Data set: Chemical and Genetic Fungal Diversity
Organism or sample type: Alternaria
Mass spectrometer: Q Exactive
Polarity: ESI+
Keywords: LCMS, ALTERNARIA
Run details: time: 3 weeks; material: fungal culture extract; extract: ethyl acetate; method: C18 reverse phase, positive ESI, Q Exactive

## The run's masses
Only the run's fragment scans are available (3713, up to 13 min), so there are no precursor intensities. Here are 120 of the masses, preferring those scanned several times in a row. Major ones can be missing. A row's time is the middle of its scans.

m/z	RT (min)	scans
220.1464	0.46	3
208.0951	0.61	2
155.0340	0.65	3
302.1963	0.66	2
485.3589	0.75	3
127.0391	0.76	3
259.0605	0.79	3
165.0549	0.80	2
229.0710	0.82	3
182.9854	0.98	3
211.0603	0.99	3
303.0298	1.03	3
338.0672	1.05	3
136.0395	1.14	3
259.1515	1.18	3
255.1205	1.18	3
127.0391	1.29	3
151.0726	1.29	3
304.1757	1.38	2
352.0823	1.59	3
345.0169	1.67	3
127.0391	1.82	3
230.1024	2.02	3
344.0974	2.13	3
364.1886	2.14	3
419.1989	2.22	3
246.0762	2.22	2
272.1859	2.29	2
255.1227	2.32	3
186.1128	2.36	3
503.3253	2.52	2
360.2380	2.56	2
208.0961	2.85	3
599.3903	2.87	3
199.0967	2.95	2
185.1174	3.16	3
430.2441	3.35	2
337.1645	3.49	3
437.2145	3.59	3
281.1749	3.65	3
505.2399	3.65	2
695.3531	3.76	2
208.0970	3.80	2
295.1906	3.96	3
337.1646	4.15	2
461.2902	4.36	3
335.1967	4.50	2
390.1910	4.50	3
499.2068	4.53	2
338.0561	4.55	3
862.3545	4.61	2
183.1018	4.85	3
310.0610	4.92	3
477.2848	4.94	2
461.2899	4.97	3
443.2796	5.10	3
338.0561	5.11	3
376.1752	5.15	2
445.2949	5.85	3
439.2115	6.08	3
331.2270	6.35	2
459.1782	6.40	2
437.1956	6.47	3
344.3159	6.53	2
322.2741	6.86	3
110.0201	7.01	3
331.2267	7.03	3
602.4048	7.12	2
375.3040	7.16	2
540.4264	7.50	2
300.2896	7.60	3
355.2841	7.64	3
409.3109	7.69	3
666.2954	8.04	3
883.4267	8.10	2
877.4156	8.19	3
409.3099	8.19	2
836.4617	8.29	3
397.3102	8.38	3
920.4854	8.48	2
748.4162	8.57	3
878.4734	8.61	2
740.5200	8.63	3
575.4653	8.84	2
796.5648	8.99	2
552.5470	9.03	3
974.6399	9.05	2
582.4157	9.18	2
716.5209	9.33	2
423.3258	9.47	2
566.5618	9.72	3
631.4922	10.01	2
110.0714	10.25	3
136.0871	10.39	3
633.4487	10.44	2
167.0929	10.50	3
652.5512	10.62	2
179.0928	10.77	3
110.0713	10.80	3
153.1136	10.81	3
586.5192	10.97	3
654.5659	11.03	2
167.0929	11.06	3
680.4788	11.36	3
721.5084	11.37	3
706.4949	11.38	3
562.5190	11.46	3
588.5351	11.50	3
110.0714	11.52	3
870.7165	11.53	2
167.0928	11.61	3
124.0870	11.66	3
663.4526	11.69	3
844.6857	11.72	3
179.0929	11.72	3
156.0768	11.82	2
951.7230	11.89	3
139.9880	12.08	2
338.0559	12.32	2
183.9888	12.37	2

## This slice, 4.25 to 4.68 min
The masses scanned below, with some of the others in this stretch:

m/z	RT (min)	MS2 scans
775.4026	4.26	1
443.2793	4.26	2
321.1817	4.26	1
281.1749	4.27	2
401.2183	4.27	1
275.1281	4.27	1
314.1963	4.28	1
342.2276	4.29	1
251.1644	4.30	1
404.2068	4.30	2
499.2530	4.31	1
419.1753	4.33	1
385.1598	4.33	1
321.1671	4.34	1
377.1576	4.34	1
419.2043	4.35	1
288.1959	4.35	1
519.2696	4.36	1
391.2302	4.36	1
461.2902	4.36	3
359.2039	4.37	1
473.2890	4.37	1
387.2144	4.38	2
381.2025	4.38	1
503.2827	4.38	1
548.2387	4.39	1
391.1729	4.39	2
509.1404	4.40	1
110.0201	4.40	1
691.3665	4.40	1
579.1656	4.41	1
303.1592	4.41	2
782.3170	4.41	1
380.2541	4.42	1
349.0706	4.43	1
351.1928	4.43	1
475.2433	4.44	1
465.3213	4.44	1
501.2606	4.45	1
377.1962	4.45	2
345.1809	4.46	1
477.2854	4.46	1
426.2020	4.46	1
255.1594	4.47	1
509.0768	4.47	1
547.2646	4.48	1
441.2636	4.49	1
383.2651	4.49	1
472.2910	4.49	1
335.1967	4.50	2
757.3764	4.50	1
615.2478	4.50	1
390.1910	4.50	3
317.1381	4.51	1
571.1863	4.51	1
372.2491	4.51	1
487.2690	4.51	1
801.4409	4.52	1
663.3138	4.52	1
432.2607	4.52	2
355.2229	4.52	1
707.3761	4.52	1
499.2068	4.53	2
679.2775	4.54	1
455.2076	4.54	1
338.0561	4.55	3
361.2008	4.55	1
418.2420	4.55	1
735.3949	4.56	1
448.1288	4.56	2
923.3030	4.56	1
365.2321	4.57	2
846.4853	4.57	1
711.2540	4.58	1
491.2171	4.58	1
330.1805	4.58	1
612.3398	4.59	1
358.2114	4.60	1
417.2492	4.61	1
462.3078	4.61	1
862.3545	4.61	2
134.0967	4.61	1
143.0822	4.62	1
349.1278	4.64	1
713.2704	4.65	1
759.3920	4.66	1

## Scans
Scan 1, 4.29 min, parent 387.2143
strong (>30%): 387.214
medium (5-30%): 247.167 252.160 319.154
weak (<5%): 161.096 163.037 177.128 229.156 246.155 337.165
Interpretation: Likely formula C21H32O5 ([M+Na]+, ion C21H32NaO5+). Confidence 0.89.
Assigned peaks: 387.214 C21H32NaO5+ (precursor) | 247.167 C14H24NaO2+ (loss of C7H8O3) | 229.156 C14H22NaO+ (loss of C7H10O4) | 177.128 C12H17O+ | 163.037 C7H8NaO3+ | 161.096 C11H13O+

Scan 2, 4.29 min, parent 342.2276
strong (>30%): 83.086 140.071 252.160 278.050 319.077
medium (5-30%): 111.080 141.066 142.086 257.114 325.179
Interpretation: The ion is C18H32NO5+. This scan alone may not settle the call.

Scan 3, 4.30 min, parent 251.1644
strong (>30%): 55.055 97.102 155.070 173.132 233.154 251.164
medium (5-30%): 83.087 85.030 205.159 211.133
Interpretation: Likely formula C15H22O3 ([M+H]+, ion C15H23O3+). Confidence 0.82.
Assigned peaks: 251.164 C15H23O3+ (precursor) | 233.154 C15H21O2+ (loss of H2O) | 211.133 C12H19O3+ (loss of C3H4) | 205.159 C14H21O+ (loss of CH2O2) | 173.132 C13H17+ (loss of C2H6O3) | 155.070 C8H11O3+ (loss of C7H12)

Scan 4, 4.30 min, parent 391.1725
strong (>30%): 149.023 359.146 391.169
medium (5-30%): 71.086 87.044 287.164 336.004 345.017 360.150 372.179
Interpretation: Losses from the precursor: CH4O to 359.146. Low-mass fragments fit 87.044 C4H7O2+, 71.086 C5H11+.

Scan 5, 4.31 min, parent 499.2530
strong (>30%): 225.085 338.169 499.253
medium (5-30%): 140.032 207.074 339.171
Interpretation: Tentative composition C24H36N4NaO6+. Confidence 0.54.
Assigned peaks: 499.253 C24H36N4NaO6+ (precursor) | 338.169 C14H25N3NaO5+ (loss of C10H11NO) | 225.085 C8H14N2NaO4+ | 207.074 C8H12N2NaO3+ | 140.032 C4H7NNaO3+

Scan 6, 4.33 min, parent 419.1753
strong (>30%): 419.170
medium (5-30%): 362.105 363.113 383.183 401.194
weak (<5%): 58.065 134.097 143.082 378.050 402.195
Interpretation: Losses from the precursor: C4H8 to 363.113. Low-mass fragments fit 143.082 C6H11N2O2+, 134.097 C9H12N+, 58.065 C3H8N+.

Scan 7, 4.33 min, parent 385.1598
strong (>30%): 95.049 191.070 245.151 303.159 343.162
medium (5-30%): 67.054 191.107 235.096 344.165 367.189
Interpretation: Low-mass fragments fit 95.049 C6H7O+, 67.054 C5H7+.

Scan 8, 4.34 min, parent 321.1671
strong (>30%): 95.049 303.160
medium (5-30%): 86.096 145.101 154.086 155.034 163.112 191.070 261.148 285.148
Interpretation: Low-mass fragments fit 163.112 C11H15O+, 155.034 C7H7O4+, 154.086 C8H12NO2+, 145.101 C11H13+, 95.049 C6H7O+, 86.096 C5H12N+. Often a marker: 86.096 (leucine or isoleucine immonium); isomers are possible.

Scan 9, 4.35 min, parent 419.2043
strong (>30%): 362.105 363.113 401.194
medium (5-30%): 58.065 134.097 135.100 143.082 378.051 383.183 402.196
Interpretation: Likely formula C21H32O7 ([M+Na]+, ion C21H32NaO7+).

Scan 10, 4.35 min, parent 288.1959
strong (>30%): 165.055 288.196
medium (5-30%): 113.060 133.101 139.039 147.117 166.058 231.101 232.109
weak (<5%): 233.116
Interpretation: Tentative composition C18H26NO2+. The call may need more than this one scan.

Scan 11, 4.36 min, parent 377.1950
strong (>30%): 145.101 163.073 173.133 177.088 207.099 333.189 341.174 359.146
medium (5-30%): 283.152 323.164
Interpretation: Tentative composition C21H29O6+.

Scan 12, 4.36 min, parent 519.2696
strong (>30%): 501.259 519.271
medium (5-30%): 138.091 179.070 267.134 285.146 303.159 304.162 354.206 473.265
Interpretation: Likely formula C27H38N2O8 ([M+H]+, ion C27H39N2O8+). Confidence 0.75.
Assigned peaks: 519.271 C27H39N2O8+ (precursor) | 501.259 C27H37N2O7+ (loss of H2O) | 473.265 C26H37N2O6+ (loss of CH2O2) | 354.206 C22H28NO3+ (loss of C5H11NO5) | 303.159 C18H23O4+ | 267.134 C13H19N2O4+ | 179.070 C10H11O3+ | 138.091 C8H12NO+

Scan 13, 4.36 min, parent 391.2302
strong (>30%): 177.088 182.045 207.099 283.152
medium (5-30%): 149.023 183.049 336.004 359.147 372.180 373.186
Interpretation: [M+H]+ of C15H30N6O6, probably Hexa(methoxymethyl)melamine, COCN(COC)c1nc(N(COC)COC)nc(N(COC)COC)n1. Confidence 0.86. Likely class: Organonitrogen compounds.
Ranked candidates for C15H30N6O6 [M+H]+: Hexa(methoxymethyl)melamine, COCN(COC)c1nc(N(COC)COC)nc(N(COC)COC)n1 (0.86) | other (0.14)
Assigned peaks: 207.099 C8H11N6O+ | 182.045 C8H8NO4+ | 177.088 C7H9N6+ | 149.023 C8H5O3+

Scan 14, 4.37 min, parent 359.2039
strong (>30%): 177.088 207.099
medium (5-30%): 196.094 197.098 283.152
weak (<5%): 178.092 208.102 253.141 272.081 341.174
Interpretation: The ion is C14H27N6O5+. Confidence 0.97. Likely class: Organonitrogen compounds.
Assigned peaks: 283.152 C11H19N6O3+ (loss of C3H8O2) | 177.088 C7H9N6+

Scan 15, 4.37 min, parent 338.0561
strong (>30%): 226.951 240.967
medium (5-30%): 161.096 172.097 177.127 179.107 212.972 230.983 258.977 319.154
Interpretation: Likely inorganic or metal-containing ion. This scan alone may not settle the call. Confidence 0.78.

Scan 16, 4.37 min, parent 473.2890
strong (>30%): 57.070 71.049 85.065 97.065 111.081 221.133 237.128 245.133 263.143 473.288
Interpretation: Likely formula C28H40O6 ([M+H]+, ion C28H41O6+). Confidence 0.74.
Assigned peaks: 473.288 C28H41O6+ (precursor) | 245.133 C19H17+ | 237.128 C17H17O+ | 221.133 C17H17+ | 111.081 C7H11O+ | 97.065 C6H9O+ | 85.065 C5H9O+ | 71.049 C4H7O+ | 57.070 C4H9+

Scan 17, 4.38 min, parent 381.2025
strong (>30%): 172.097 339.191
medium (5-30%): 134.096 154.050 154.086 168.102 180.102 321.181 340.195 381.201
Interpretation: Tentative composition C19H29N2O6+. Confidence 0.74.
Assigned peaks: 381.201 C19H29N2O6+ (precursor) | 339.191 C17H27N2O5+ (loss of C2H2O) | 321.181 C17H25N2O4+ (loss of C2H4O2) | 180.102 C10H14NO2+ | 172.097 C8H14NO3+ | 168.102 C9H14NO2+ | 154.086 C8H12NO2+ | 154.050 C7H8NO3+ | 134.096 C9H12N+

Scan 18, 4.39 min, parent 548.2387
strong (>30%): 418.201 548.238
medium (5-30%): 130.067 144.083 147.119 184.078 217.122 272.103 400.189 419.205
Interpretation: Formula candidates: C30H34N3O7+, score 0.11.

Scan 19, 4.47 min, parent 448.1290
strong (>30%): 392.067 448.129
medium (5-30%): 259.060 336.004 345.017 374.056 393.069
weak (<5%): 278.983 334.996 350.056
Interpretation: Likely metal adduct ion. Confidence 0.50.

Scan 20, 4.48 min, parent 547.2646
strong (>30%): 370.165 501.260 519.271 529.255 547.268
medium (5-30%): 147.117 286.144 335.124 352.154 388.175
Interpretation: Tentative composition C28H39N2O9+. Confidence 0.79.
Assigned peaks: 547.268 C28H39N2O9+ (precursor) | 529.255 C28H37N2O8+ (loss of H2O) | 519.271 C27H39N2O8+ (loss of CO) | 501.260 C27H37N2O7+ (loss of CH2O2) | 388.175 C21H26NO6+ (loss of C7H13NO3) | 370.165 C21H24NO5+ (loss of C7H15NO4) | 352.154 C21H22NO4+ (loss of C7H17NO5) | 335.124 C16H19N2O6+ | 286.144 C17H20NO3+ | 147.117 C11H15+

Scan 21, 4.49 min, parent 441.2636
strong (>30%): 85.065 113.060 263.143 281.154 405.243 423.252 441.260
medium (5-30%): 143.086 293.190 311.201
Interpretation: Losses from the precursor: 2 H2O to 405.243. Low-mass fragments fit 143.086 C11H11+, 113.060 C6H9O2+, 85.065 C5H9O+.

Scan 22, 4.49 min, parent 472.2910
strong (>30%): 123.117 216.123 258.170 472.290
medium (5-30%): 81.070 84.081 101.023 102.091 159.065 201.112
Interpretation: Tentative composition C24H42NO8+. This scan alone may not settle the call. Confidence 0.69.
Assigned peaks: 472.290 C24H42NO8+ (precursor) | 258.170 C13H24NO4+ | 216.123 C10H18NO4+ | 201.112 C10H17O4+ | 159.065 C7H11O4+ | 123.117 C9H15+ | 102.091 C5H12NO+ | 101.023 C4H5O3+ | 84.081 C5H10N+ | 81.070 C6H9+

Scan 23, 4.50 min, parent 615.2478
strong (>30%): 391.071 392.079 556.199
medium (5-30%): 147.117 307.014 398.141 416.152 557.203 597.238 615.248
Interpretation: Losses from the precursor: H2O to 597.238. Low-mass fragments fit 147.117 C11H15+. Formula candidates: C30H39N4O8S+, score 0.11.

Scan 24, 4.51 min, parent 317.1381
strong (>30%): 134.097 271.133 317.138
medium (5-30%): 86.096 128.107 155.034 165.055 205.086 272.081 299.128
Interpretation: The ion is C18H21O5+. This scan alone may not settle the call.

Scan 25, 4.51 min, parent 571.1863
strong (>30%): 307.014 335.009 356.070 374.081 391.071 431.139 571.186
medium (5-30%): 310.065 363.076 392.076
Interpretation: Formula candidates: C27H31N4O8S+, score 0.11.

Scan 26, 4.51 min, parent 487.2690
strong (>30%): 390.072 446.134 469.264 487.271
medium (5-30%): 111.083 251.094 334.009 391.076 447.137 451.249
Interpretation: The ion is C28H39O7+. This scan alone may not settle the call. Some main peaks are unassigned, so the spectrum may be mixed.

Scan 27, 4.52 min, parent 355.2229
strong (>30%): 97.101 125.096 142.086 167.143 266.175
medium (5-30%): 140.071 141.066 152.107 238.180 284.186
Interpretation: Likely formula C18H30N2O5 ([M+H]+, ion C18H31N2O5+). Confidence 0.71.
Ranked candidates for C18H30N2O5 [M+H]+: CCC(C)C1OC(=O)C(C)NC(=O)CN(C)C(=O)C(C)(C)C(=O)C1C (0.20) | other (0.80)
Assigned peaks: 284.186 C15H26NO4+ (loss of C3H5NO) | 266.175 C15H24NO3+ (loss of C3H7NO2) | 238.180 C14H24NO2+ (loss of C4H7NO3) | 167.143 C11H19O+ (loss of C7H12N2O4) | 152.107 C9H14NO+ | 142.086 C7H12NO2+ | 141.066 C6H9N2O2+ | 140.071 C7H10NO2+ | 125.096 C8H13O+ | 97.101 C7H13+

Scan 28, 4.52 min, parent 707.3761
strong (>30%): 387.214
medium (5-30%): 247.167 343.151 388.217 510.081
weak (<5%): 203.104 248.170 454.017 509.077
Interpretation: Formula candidates: C39H56NaO10+, score 0.54. If right, neutral C39H56O10, [M+Na]+. If C39H56NaO10+: peaks explained: 387.214 C21H32NaO5+, 343.151 C18H24NaO5+, 247.167 C14H24NaO2+.

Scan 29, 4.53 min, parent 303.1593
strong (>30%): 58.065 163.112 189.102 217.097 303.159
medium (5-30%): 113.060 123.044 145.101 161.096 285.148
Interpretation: The ion is C18H23O4+. This scan alone may not settle the call.

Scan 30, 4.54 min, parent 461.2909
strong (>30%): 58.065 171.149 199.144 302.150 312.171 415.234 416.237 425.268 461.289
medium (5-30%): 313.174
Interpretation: Tentative composition C27H41O6+. This scan alone may not settle the call. Some main peaks are unassigned, so the spectrum may be mixed.

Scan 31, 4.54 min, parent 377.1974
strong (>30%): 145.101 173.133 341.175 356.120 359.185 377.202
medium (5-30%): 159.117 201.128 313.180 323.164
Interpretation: Low-mass fragments fit 173.133 C13H17+, 159.117 C12H15+, 145.101 C11H13+.

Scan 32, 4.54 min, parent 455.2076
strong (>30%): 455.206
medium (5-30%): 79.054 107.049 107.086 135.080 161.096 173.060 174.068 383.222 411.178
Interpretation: Tentative composition C26H31O7+. Confidence 0.51.
Ranked candidates for C26H30O7 [M+H]+: Bulgarialactone D, CCC(C)C=CC=CC=CC(=O)C=C(O)C1=C2CC3=C(COC(CO)C3)C(=O)C2(C)OC1=O (0.14) | CC(O)CC1=CC2=CC(=O)C3(C)OC(=O)C(C(=O)C=CC=CC=CC(C)C(C)O)C3C2=CO1 (in silico) (0.04) | other (0.82)
Assigned peaks: 455.206 C26H31O7+ (precursor) | 383.222 C24H31O4+ (loss of C2O3) | 174.068 C11H10O2+• | 173.060 C11H9O2+ | 161.096 C11H13O+ | 135.080 C9H11O+ | 107.086 C8H11+ | 107.049 C7H7O+ | 79.054 C6H7+

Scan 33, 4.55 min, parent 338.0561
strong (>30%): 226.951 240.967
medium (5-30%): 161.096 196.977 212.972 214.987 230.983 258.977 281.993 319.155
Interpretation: Likely inorganic or metal-containing ion. Confidence 0.80.

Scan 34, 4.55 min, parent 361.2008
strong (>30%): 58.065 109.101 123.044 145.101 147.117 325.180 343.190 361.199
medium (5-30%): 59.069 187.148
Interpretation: Losses from the precursor: H2O to 343.190, 2 H2O to 325.180. Low-mass fragments fit 147.117 C11H15+, 145.101 C11H13+, 123.044 C7H7O2+, 109.101 C8H13+, 58.065 C3H8N+.

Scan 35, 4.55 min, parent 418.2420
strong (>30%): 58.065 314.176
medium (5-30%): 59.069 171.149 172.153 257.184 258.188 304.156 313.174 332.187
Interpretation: Low-mass fragments fit 171.149 C9H19N2O+, 58.065 C3H8N+.

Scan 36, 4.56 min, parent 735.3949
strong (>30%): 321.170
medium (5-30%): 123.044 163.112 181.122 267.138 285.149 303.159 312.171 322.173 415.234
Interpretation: Low-mass fragments fit 163.112 C11H15O+, 123.044 C7H7O2+.

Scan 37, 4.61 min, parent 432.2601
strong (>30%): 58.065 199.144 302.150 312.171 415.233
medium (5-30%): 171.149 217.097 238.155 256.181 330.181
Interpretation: [M+NH4]+ of C22H30N4O4; a weak lead is Tentoxin, CC(C)CC1NC(=O)C(C)N(C)C(=O)CNC(=O)C(=Cc2ccccc2)N(C)C1=O or something close to it. Confidence 0.66. Likely class: Carboxylic acids and derivatives.
Assigned peaks: 415.233 C22H31N4O4+ (loss of NH3) | 330.181 C18H24N3O3+ (loss of C4H10N2O) | 312.171 C18H22N3O2+ (loss of C4H12N2O2) | 302.150 C16H20N3O3+ (loss of C6H14N2O) | 256.181 C16H22N3+ (loss of C6H12N2O4) | 238.155 C12H20N3O2+ (loss of C10H14N2O2) | 217.097 C12H13N2O2+ | 199.144 C10H19N2O2+ | 171.149 C9H19N2O+ | 58.065 C3H8N+

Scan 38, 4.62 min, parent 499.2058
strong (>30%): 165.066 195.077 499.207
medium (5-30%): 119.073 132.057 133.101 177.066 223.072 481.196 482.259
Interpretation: Likely formula C26H30N2O8 ([M+H]+, ion C26H31N2O8+). Confidence 0.84.
Assigned peaks: 499.207 C26H31N2O8+ (precursor) | 481.196 C26H29N2O7+ (loss of H2O) | 223.072 C10H11N2O4+ | 195.077 C9H11N2O3+ | 177.066 C9H9N2O2+ | 165.066 C8H9N2O2+ | 133.101 C10H13+ | 132.057 C9H8O+• | 119.073 C8H9N+•

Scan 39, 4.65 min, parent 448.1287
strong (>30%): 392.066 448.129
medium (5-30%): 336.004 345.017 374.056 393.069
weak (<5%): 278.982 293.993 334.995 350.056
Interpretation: Likely metal adduct ion. Confidence 0.50.

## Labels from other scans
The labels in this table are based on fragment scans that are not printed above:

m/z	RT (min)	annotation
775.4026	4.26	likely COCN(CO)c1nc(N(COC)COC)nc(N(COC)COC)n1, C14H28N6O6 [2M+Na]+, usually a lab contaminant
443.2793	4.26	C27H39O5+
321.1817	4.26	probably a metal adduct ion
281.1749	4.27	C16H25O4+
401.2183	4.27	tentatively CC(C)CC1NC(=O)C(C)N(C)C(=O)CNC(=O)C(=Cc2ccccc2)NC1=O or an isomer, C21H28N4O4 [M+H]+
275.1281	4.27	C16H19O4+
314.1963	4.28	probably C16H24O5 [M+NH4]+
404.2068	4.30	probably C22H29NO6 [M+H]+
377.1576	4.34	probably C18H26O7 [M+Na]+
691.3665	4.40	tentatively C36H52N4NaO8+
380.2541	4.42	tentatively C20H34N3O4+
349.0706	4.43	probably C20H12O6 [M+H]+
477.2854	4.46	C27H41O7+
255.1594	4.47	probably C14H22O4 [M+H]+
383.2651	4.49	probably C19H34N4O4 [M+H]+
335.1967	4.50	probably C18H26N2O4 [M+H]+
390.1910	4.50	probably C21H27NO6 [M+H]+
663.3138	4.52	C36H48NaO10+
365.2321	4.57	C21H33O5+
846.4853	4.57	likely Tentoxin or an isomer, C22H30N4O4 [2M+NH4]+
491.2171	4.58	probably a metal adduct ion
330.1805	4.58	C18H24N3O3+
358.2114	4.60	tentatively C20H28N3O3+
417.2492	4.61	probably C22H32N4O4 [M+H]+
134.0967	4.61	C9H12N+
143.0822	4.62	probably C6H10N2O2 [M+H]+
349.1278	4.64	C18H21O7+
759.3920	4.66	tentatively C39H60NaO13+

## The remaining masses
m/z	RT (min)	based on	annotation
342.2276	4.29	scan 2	probably C18H32NO5+
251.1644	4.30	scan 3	probably C15H22O3 [M+H]+
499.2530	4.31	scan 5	tentatively C24H36N4NaO6+
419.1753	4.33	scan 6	unassigned
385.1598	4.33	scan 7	unassigned
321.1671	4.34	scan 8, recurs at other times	unassigned (perhaps background, or a peak's tail)
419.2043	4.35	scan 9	probably C21H32O7 [M+Na]+
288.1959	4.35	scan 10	tentatively C18H26NO2+
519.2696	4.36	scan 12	probably C27H38N2O8 [M+H]+
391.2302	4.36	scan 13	likely Hexa(methoxymethyl)melamine, C15H30N6O6 [M+H]+, usually a lab contaminant
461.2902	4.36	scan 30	tentatively C27H41O6+ (the spectrum may be mixed)
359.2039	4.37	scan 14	C14H27N6O5+
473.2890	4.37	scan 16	probably C28H40O6 [M+H]+
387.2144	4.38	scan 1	probably C21H32O5 [M+Na]+
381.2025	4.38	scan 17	tentatively C19H29N2O6+
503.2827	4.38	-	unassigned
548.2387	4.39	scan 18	unassigned
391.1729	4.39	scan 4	unassigned
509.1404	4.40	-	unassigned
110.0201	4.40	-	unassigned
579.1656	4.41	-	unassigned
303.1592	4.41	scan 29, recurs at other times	probably C18H23O4+ (perhaps background, or a peak's tail)
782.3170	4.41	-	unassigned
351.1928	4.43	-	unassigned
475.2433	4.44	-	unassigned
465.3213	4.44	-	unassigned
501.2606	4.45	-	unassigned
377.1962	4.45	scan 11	tentatively C21H29O6+
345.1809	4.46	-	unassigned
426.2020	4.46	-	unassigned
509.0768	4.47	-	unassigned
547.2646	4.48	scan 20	tentatively C28H39N2O9+
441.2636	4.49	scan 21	unassigned
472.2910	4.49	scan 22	tentatively C24H42NO8+
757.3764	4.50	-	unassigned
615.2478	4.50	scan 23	unassigned
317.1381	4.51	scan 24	probably C18H21O5+
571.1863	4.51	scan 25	unassigned
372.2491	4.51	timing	probably [M+NH4]+ of the molecule that gives 355.2229 (C18H30N2O5)
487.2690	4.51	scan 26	probably C28H39O7+ (the spectrum may be mixed)
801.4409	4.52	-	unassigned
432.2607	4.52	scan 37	tentatively Tentoxin or an isomer, C22H30N4O4 [M+NH4]+
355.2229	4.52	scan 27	probably C18H30N2O5 [M+H]+
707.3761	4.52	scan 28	unassigned
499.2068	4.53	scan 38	probably C26H30N2O8 [M+H]+
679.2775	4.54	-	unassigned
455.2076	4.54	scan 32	tentatively C26H31O7+
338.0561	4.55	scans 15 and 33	probably an inorganic or metal-containing ion
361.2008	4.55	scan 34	unassigned
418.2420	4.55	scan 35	unassigned
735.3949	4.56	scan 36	unassigned
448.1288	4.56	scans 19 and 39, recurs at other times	probably a metal adduct ion (perhaps background, or a peak's tail)
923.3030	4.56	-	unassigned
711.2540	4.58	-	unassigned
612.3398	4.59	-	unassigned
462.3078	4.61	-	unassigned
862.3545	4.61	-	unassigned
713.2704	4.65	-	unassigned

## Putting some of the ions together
- At 4.52 min, 2 masses probably come from one molecule, C18H30N2O5: 355.2229 [M+H]+ and 372.2491 [M+NH4]+.